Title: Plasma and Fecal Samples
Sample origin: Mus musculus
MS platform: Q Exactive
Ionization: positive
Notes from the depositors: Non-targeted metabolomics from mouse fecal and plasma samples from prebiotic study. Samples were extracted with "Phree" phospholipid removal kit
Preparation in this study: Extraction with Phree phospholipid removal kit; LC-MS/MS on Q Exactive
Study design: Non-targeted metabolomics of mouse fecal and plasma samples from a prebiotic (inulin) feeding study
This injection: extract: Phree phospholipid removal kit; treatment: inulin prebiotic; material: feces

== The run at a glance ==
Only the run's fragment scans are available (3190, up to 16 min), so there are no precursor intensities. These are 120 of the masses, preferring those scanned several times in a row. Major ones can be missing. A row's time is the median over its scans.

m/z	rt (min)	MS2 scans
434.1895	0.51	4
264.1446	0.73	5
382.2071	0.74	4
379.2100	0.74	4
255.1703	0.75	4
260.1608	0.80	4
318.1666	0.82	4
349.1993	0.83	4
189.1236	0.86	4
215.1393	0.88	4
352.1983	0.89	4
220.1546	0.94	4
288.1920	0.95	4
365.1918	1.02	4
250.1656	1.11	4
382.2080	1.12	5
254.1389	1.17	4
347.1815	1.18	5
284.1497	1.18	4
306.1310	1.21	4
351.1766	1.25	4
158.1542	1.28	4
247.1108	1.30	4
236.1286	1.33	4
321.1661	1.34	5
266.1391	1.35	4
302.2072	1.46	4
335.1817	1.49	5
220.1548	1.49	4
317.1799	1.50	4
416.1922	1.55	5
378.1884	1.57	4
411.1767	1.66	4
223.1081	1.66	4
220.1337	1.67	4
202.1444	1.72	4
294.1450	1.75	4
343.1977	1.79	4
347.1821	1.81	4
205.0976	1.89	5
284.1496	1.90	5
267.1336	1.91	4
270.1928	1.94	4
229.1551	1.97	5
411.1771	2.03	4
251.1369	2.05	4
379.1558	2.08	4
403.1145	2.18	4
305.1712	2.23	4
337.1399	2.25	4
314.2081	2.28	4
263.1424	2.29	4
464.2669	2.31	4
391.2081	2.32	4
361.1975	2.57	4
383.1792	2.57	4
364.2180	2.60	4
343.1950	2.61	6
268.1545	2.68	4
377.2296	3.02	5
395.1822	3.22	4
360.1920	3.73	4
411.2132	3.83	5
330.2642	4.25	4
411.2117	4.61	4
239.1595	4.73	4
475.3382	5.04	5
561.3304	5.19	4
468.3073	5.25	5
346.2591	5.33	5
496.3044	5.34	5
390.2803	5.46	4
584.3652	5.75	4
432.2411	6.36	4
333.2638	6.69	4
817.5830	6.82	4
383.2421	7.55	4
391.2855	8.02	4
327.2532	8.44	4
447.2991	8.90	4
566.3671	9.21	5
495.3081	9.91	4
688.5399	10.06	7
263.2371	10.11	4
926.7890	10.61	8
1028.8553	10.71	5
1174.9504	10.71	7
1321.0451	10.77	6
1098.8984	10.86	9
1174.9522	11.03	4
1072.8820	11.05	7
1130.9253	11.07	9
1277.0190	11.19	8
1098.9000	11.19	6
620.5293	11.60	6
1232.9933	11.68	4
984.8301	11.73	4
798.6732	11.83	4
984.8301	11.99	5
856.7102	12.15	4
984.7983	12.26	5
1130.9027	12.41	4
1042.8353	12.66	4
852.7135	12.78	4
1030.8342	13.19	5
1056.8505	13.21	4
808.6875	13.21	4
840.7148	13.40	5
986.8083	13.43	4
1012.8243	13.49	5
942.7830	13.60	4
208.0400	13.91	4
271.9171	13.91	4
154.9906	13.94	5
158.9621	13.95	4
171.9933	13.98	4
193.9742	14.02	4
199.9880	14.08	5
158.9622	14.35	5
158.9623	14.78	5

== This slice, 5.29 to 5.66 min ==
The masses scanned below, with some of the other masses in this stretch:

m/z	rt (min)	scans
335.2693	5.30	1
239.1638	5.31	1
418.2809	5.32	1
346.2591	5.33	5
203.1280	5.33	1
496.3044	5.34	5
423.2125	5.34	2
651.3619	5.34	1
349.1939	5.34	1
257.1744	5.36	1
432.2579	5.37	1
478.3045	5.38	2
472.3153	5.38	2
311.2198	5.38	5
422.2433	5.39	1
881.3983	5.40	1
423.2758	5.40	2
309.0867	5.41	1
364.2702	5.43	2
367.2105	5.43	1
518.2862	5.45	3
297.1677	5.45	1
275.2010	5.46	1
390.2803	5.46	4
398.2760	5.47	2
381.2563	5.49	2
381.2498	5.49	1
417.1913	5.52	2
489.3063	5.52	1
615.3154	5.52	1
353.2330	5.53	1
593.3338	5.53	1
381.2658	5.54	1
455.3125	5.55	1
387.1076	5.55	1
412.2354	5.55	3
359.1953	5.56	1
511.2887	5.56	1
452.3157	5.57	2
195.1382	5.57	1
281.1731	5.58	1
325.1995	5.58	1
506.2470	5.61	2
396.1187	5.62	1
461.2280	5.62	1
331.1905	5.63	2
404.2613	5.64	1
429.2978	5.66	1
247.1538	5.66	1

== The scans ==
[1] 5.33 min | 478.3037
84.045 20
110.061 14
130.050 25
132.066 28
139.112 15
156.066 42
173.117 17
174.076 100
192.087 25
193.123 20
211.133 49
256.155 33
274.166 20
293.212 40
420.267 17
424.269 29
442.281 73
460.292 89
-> Formula candidates: C23H44NO9+ 0.57. If right, neutral C23H43NO9, [M+H]+. If C23H44NO9+: assigned ions: 460.292 C23H42NO8+, 442.281 C23H40NO7+, 424.269 C23H38NO6+, 274.166 C13H24NO5+, 256.155 C13H22NO4+, 211.133 C12H19O3+, 193.123 C12H17O2+, 192.087 C7H14NO5+, 174.076 C7H12NO4+, 173.117 C9H17O3+, 156.066 C7H10NO3+, 139.112 C9H15O+, 132.066 C5H10NO3+, 130.050 C5H8NO3+, 110.061 C6H8NO+, 84.045 C4H6NO+. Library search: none.

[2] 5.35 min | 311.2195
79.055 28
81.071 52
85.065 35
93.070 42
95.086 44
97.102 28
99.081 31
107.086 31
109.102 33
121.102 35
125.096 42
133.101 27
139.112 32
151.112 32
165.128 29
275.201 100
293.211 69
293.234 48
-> Tentative composition C16H32NaO4+. This spectrum alone may not be enough to confirm it. (p = 0.51).
Peaks: 79.055 C6H7+; 81.071 C6H9+; 85.065 C5H9O+; 93.070 C7H9+; 95.086 C7H11+; 97.102 C7H13+; 99.081 C6H11O+; 107.086 C8H11+; 109.102 C8H13+; 121.102 C9H13+; 125.096 C8H13O+; 133.101 C10H13+; 139.112 C9H15O+; 151.112 C10H15O+; 165.128 C11H17O+; 293.211 C16H30NaO3+ (H2O lost)

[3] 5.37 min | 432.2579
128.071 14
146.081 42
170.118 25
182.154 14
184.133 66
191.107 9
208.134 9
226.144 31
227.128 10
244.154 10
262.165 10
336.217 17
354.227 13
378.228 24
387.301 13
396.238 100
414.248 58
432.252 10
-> Tentative composition C19H39NNaO8+. Another ion of the same compound would help confirm this. (p = 0.82).
Peaks: 128.071 C6H10NO2+; 146.081 C6H12NO3+; 170.118 C9H16NO2+; 182.154 C11H20NO+; 184.133 C10H18NO2+; 191.107 C12H15O2+; 208.134 C12H18NO2+; 226.144 C12H20NO3+; 227.128 C12H19O4+; 244.154 C12H22NO4+; 262.165 C12H24NO5+; 414.248 C19H37NNaO7+ (H2O lost)

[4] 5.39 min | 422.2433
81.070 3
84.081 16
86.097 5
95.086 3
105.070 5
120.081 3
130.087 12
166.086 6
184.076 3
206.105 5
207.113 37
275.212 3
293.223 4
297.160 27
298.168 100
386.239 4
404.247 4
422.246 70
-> By mass alone: 130.087 C6H12NO2+, 86.097 C5H12N+, 84.081 C5H10N+. Formula candidates: C25H32N3O3+ 0.27. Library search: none.

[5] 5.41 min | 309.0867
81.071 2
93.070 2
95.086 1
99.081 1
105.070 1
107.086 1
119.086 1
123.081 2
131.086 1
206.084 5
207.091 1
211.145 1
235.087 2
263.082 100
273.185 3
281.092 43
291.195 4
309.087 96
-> [M+H]+ of C17H12N2O4, probably Flazin, O=C(O)c1cc2c([nH]c3ccccc32)c(-c2ccc(CO)o2)n1. (p = 0.76).
Ranked candidates for C17H12N2O4 [M+H]+: Flazin, O=C(O)c1cc2c([nH]c3ccccc32)c(-c2ccc(CO)o2)n1, p=76%; none of these, p=24%
Peaks: 263.082 C16H11N2O2+ (CH2O2 lost); 281.092 C16H13N2O3+ (CO lost); 309.087 precursor

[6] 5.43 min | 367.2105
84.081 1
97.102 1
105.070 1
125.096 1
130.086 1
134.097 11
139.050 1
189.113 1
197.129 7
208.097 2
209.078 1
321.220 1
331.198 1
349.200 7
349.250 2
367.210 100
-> Tentative composition C18H32NaO6+. This spectrum alone may not be enough to confirm it.

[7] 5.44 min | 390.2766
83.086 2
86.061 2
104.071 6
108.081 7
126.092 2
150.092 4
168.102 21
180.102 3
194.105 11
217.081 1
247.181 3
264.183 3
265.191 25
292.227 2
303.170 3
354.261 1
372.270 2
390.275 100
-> Formula candidates: C22H36N3O3+ 0.56. If right, neutral C22H35N3O3, [M+H]+. If C22H36N3O3+: assigned product ions: 303.170 C17H23N2O3+, 292.227 C18H30NO2+, 265.191 C15H25N2O2+, 247.181 C15H23N2O+, 180.102 C10H14NO2+, 168.102 C9H14NO2+, 150.092 C9H12NO+, 126.092 C7H12NO+, 108.081 C7H10N+, 104.071 C4H10NO2+, 86.061 C4H8NO+, 83.086 C6H11+. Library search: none.

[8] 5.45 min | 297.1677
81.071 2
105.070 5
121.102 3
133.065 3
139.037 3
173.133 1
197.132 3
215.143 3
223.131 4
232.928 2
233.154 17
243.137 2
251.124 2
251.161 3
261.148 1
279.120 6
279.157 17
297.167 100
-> Mass differences fit H2O to 279.157. By mass alone: 173.133 C13H17+, 121.102 C9H13+, 105.070 C8H9+, 81.071 C6H9+. No formula scored well. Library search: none.

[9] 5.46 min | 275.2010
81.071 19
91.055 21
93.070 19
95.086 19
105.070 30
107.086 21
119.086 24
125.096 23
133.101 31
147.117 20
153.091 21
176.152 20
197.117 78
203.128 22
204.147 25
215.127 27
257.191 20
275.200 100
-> Ion formula C18H27O2+; adduct and structure open. (p = 1.00).
Peaks: 81.071 C6H9+; 91.055 C7H7+; 93.070 C7H9+; 95.086 C7H11+; 105.070 C8H9+; 107.086 C8H11+; 119.086 C9H11+; 125.096 C8H13O+; 133.101 C10H13+; 147.117 C11H15+; 153.091 C9H13O2+; 257.191 C18H25O+ (H2O lost); 275.200 precursor

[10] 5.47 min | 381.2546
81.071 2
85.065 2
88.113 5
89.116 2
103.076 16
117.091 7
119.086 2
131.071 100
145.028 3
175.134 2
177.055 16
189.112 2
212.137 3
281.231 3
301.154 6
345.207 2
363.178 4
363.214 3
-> By mass alone: 131.071 C6H11O3+, 117.091 C6H13O2+, 103.076 C5H11O2+, 88.113 C5H14N+. No formula scored well. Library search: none.

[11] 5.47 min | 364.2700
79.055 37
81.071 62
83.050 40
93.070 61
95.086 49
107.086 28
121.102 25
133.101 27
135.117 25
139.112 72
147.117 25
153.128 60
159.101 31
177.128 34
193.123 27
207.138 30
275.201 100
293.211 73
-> A weak lead: FA 18:1;O4, C18H34O6, [M+NH4]+. (p = 0.68).
Peaks: 79.055 C6H7+; 81.071 C6H9+; 83.050 C5H7O+; 93.070 C7H9+; 95.086 C7H11+; 107.086 C8H11+; 121.102 C9H13+; 133.101 C10H13+; 135.117 C10H15+; 139.112 C9H15O+; 147.117 C11H15+; 153.128 C10H17O+; 159.101 C8H15O3+; 177.128 C12H17O+; 193.123 C12H17O2+; 275.201 C18H27O2+; 293.211 C18H29O3+

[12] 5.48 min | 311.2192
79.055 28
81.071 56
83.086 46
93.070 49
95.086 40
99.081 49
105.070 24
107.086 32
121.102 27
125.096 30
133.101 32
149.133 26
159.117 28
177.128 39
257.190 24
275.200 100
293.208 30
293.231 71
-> Mass differences fit H2O to 293.208. By mass alone: 107.086 C8H11+, 105.070 C8H9+, 99.081 C6H11O+, 95.086 C7H11+, 93.070 C7H9+, 83.086 C6H11+, 81.071 C6H9+, 79.055 C6H7+. No formula scored well. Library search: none.

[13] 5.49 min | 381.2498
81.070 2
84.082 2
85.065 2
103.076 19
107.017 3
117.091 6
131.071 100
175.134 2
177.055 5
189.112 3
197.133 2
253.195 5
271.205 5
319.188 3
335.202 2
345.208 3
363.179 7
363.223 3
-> Tentative composition C18H37O8+. (p = 0.61).
Ranked candidates for C18H36O8 [M+H]+: CC(O)COC(C)COC(C)COC(C)COC(C)COC(C)C(=O)O (in silico), p=13%; none of these, p=87%
Peaks: 103.076 C5H11O2+; 117.091 C6H13O2+; 131.071 C6H11O3+; 177.055 C10H9O3+

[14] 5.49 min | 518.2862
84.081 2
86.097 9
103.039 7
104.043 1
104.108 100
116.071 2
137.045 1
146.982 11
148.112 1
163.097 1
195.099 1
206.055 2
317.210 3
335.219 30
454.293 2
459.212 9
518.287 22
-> C23H46NNaO8P+; most likely C23H46NO8P as [M+Na]+. No structure assigned. (p = 0.81). Likely class: Glycerophospholipids.
Peaks: 86.097 C5H12N+; 103.039 C4H7O3+; 104.108 C5H14NO+; 146.982 C2H5NaO4P+; 335.219 C18H32NaO4+; 459.212 C20H37NaO8P+ (C3H9N lost); 518.287 precursor

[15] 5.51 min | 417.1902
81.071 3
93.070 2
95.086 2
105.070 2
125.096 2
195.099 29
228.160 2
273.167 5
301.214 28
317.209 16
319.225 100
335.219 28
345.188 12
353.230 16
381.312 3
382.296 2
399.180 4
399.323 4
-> C18H34NaO7S+; most likely C18H34O7S as [M+Na]+. No structure assigned. (p = 0.78).
Ranked candidates for C18H34O7S [M+Na]+: 8-(3-octyloxiran-2-yl)-8-sulfooctaneperoxoic acid, CCCCCCCCC1OC1C(CCCCCCC(=O)OO)S(=O)(=O)O, p=5%; 8-[3-(1-sulfooctyl)oxiran-2-yl]octaneperoxoic acid, CCCCCCCC(C1OC1CCCCCCCC(=O)OO)S(=O)(=O)O, p=4%; 10-hydroxy-11-(3-pentyloxiran-2-yl)-9-sulfoundecanoic acid, CCCCCC1OC1CC(O)C(CCCCCCCC(=O)O)S(=O)(=O)O, p=3%; CCCCCC(O)C=CC(O)C(CCCCCCCC(=O)O)S(=O)(=O)O (in silico), p=3%; none of these, p=85%
Peaks: 195.099 C9H16NaO3+; 273.167 C12H26NaO5+; 319.225 C18H32NaO3+ (H2O4S lost); 335.219 C18H32NaO4+ (H2O3S lost); 345.188 C15H30NaO7+ (C3H4S lost); 353.230 C18H34NaO5+ (O2S lost)

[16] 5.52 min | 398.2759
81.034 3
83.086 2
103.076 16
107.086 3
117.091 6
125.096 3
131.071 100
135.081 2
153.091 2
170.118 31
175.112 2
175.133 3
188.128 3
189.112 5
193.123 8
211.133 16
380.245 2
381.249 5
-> Tentative composition C18H40NO8+. (p = 0.77).
Peaks: 103.076 C5H11O2+; 117.091 C6H13O2+; 131.071 C6H11O3+; 170.118 C9H16NO2+; 189.112 C9H17O4+; 193.123 C12H17O2+; 211.133 C12H19O3+; 381.249 C18H37O8+ (NH3 lost)

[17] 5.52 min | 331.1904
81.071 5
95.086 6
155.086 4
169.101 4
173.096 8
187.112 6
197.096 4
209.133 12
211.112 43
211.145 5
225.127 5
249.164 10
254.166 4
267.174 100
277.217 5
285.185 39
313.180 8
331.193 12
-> [M+H]+ of C20H26O4; a weak lead is 15-Hydroxy-7-oxodehydroabietic acid, CC(C)(O)c1ccc2c(c1)C(=O)CC1C(C)(C(=O)O)CCCC21C or something close to it. (p = 0.67). Likely class: Prenol lipids.
Ranked candidates for C20H26O4 [M+H]+: 15-Hydroxy-7-oxodehydroabietic acid, CC(C)(O)c1ccc2c(c1)C(=O)CC1C(C)(C(=O)O)CCCC21C, p=24%; C=C(CO)c1ccc2c(c1)C(O)CC1C(C)(C(=O)O)CCCC21C, p=12%; none of these, p=64%
Peaks: 81.071 C6H9+; 95.086 C7H11+; 173.096 C12H13O+; 187.112 C13H15O+; 209.133 C16H17+; 211.112 C15H15O+; 225.127 C16H17O+; 249.164 C19H21+; 267.174 C19H23O+ (CH2O2 + H2O lost); 285.185 C19H25O2+ (CH2O2 lost); 313.180 C20H25O3+ (H2O lost); 331.193 precursor

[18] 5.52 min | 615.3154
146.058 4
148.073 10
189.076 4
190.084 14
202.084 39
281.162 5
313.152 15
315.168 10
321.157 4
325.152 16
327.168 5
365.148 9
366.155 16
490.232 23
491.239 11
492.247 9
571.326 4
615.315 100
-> [M+Na]+ of C33H44N4O6; best candidate, uncertain: Urobilinogen, CCC1=C(C)C(Cc2[nH]c(Cc3[nH]c(CC4NC(=O)C(C)=C4CC)c(C)c3CCC(=O)O)c(CCC(=O)O)c2C)NC1=O. (p = 0.63). Likely class: Tetrapyrroles and derivatives.
Ranked candidates for C33H44N4O6 [M+Na]+: Urobilinogen, CCC1=C(C)C(Cc2[nH]c(Cc3[nH]c(CC4NC(=O)C(C)=C4CC)c(C)c3CCC(=O)O)c(CCC(=O)O)c2C)NC1=O, p=63%; CCC1=C(C)C(Cc2[nH]c(Cc3[nH]c(CC4NC(=O)C(CC)=C4C)c(C)c3CCC(=O)O)c(CCC(=O)O)c2C)NC1=O, p=4%; none of these, p=33%
Peaks: 146.058 C7H9NNaO+; 148.073 C7H11NNaO+; 189.076 C8H13O5+; 190.084 C9H13NNaO2+; 202.084 C10H13NNaO2+; 490.232 C26H33N3NaO5+; 492.247 C26H35N3NaO5+; 571.326 C32H44N4NaO4+ (CO2 lost); 615.315 precursor

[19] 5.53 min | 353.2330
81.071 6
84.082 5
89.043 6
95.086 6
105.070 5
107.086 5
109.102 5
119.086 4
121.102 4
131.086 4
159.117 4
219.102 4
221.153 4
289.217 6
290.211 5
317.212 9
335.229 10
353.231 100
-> Mass differences fit 2 H2O to 317.212, CH2O2 + H2O to 289.217. By mass alone: 159.117 C12H15+, 131.086 C10H11+, 121.102 C9H13+, 119.086 C9H11+, 109.102 C8H13+, 107.086 C8H11+, 105.070 C8H9+, 95.086 C7H11+, 84.082 C5H10N+, 81.071 C6H9+. No formula scored well. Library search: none.

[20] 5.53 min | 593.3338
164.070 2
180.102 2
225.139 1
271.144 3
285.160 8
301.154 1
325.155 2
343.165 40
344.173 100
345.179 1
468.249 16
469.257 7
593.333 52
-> Elutes with scan 18, and the two masses fit one molecule, C33H44N4O6, as [M+Na]+ there and [M+H]+ here. That would make the ion C33H45N4O6+.
Ranked candidates for C33H44N4O6 [M+H]+: CCC1=C(C)C(Cc2[nH]c(C=C3N=C(CC4NC(=O)C(C)C4CC)C(C)=C3CCC(=O)O)c(CCC(=O)O)c2C)NC1=O (in silico), p=16%; none of these, p=84%
Peaks: 285.160 C17H21N2O2+; 343.165 C19H23N2O4+; 344.173 C19H24N2O4+•; 468.249 C26H34N3O5+; 593.333 precursor

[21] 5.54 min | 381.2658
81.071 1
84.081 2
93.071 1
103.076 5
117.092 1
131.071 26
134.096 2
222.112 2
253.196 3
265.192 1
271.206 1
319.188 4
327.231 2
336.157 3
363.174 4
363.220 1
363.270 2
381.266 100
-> Tentative composition C22H37O5+. This scan alone may not settle the call. (p = 0.63).
Peaks: 81.071 C6H9+; 93.071 C7H9+; 103.076 C5H11O2+; 117.092 C6H13O2+; 131.071 C6H11O3+; 253.196 C19H25+; 271.206 C19H27O+; 327.231 C22H31O2+ (3 H2O lost); 381.266 precursor

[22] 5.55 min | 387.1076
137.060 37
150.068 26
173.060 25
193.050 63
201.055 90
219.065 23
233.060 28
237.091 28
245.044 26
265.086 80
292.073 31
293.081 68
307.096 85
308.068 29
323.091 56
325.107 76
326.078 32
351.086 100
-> [M+H]+ of C20H18O8; a weak lead is DCA-CC, COc1cc(C2Oc3c(OC)cc(C=CC(=O)O)cc3C2C(=O)O)ccc1O or something close to it. (p = 0.69).
Ranked candidates for C20H18O8 [M+H]+: DCA-CC, COc1cc(C2Oc3c(OC)cc(C=CC(=O)O)cc3C2C(=O)O)ccc1O, p=15%; COc1cc(C=C(C(=O)O)C(=Cc2ccc(O)c(OC)c2)C(=O)O)ccc1O, p=12%; none of these, p=73%
Peaks: 137.060 C8H9O2+; 150.068 C9H10O2+•; 173.060 C11H9O2+; 193.050 C10H9O4+; 201.055 C12H9O3+; 219.065 C12H11O4+; 233.060 C16H9O2+; 237.091 C16H13O2+; 245.044 C13H9O5+; 265.086 C17H13O3+; 292.073 C18H12O4+•; 293.081 C18H13O4+ (C2H6O4 lost); 307.096 C19H15O4+ (CH4O4 lost); 308.068 C18H12O5+•; 323.091 C19H15O5+ (CH2O2 + H2O lost); 325.107 C19H17O5+ (CH2O3 lost); 326.078 C18H14O6+•; 351.086 C20H15O6+ (2 H2O lost)

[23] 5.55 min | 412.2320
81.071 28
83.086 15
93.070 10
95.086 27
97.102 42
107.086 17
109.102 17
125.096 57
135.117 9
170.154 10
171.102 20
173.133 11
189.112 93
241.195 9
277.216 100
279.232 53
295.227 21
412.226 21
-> Elutes with scan 15, and together they fit one molecule, C18H34O7S, as [M+Na]+ there and [M+NH4]+ here. Going by this scan only: Formula candidates: C21H34NO7+ 0.79. If right, neutral C21H33NO7, [M+H]+. If C21H34NO7+: peaks explained: 295.227 C18H31O3+, 279.232 C18H31O2+, 277.216 C18H29O2+, 241.195 C18H25+, 189.112 C9H17O4+, 173.133 C13H17+, 171.102 C9H15O3+, 170.154 C10H20NO+, 135.117 C10H15+, 125.096 C8H13O+, 109.102 C8H13+, 107.086 C8H11+, 97.102 C7H13+, 95.086 C7H11+, 93.070 C7H9+, 83.086 C6H11+, 81.071 C6H9+. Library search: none.

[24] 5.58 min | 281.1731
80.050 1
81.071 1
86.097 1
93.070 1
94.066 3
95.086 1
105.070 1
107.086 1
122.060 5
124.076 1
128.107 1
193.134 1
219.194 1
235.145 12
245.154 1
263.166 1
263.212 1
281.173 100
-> Tentative composition C19H22NO+. The selected precursor is its M+1 isotope peak.

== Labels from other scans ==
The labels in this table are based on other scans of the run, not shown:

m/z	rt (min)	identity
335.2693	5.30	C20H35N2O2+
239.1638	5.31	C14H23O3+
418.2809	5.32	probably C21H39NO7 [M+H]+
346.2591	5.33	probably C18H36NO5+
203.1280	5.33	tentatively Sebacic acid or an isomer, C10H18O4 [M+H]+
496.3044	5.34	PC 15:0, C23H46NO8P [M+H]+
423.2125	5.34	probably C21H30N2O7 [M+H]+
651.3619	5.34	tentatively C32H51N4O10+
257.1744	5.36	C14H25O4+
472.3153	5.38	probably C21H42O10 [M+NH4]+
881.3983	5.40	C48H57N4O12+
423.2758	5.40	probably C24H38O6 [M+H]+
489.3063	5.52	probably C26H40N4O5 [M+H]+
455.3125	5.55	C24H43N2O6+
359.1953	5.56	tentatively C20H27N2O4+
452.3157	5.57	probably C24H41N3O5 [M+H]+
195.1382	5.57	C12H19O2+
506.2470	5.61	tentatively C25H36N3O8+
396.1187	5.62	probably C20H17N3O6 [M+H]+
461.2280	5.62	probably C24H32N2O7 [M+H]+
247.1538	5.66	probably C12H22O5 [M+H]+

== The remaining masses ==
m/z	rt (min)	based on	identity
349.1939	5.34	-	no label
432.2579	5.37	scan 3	tentatively C19H39NNaO8+
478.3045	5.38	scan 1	no label
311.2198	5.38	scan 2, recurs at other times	tentatively C16H32NaO4+ (perhaps background, or a peak's tail)
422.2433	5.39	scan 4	no label
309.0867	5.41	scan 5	likely Flazin, C17H12N2O4 [M+H]+
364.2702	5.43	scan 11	tentatively FA 18:1;O4, C18H34O6 [M+NH4]+
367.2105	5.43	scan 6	tentatively C18H32NaO6+
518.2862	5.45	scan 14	probably C23H46NO8P [M+Na]+
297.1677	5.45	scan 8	no label
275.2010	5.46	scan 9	C18H27O2+
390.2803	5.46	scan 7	no label
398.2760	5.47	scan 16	tentatively C18H40NO8+
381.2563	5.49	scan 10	no label
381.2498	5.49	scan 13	tentatively C18H37O8+
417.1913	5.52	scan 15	probably C18H34O7S [M+Na]+
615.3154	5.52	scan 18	tentatively Urobilinogen, C33H44N4O6 [M+Na]+
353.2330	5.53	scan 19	no label
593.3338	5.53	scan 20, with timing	probably [M+H]+ of the molecule that gives 615.3154 (tentatively Urobilinogen)
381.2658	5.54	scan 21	tentatively C22H37O5+
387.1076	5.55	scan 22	tentatively DCA-CC or an isomer, C20H18O8 [M+H]+
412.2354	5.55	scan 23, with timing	probably [M+NH4]+ of the molecule that gives 417.1913 (C18H34O7S)
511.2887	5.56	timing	probably [M+Na]+ of the molecule that gives 489.3063 (C26H40N4O5)
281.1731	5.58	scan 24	perhaps an isotope peak of C19H22NO+
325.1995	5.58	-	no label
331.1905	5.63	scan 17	tentatively 15-Hydroxy-7-oxodehydroabietic acid or an isomer, C20H26O4 [M+H]+
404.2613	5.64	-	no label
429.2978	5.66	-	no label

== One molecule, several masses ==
- At 5.52 min, 2 masses probably come from one molecule, C18H34O7S: 417.1913 [M+Na]+ and 412.2354 [M+NH4]+.
- At 5.52 min, 2 masses probably come from one molecule, C26H40N4O5: 489.3063 [M+H]+ and 511.2887 [M+Na]+.
- At 5.52 min, 2 masses probably come from one molecule, tentatively Urobilinogen (C33H44N4O6): 615.3154 [M+Na]+ and 593.3338 [M+H]+.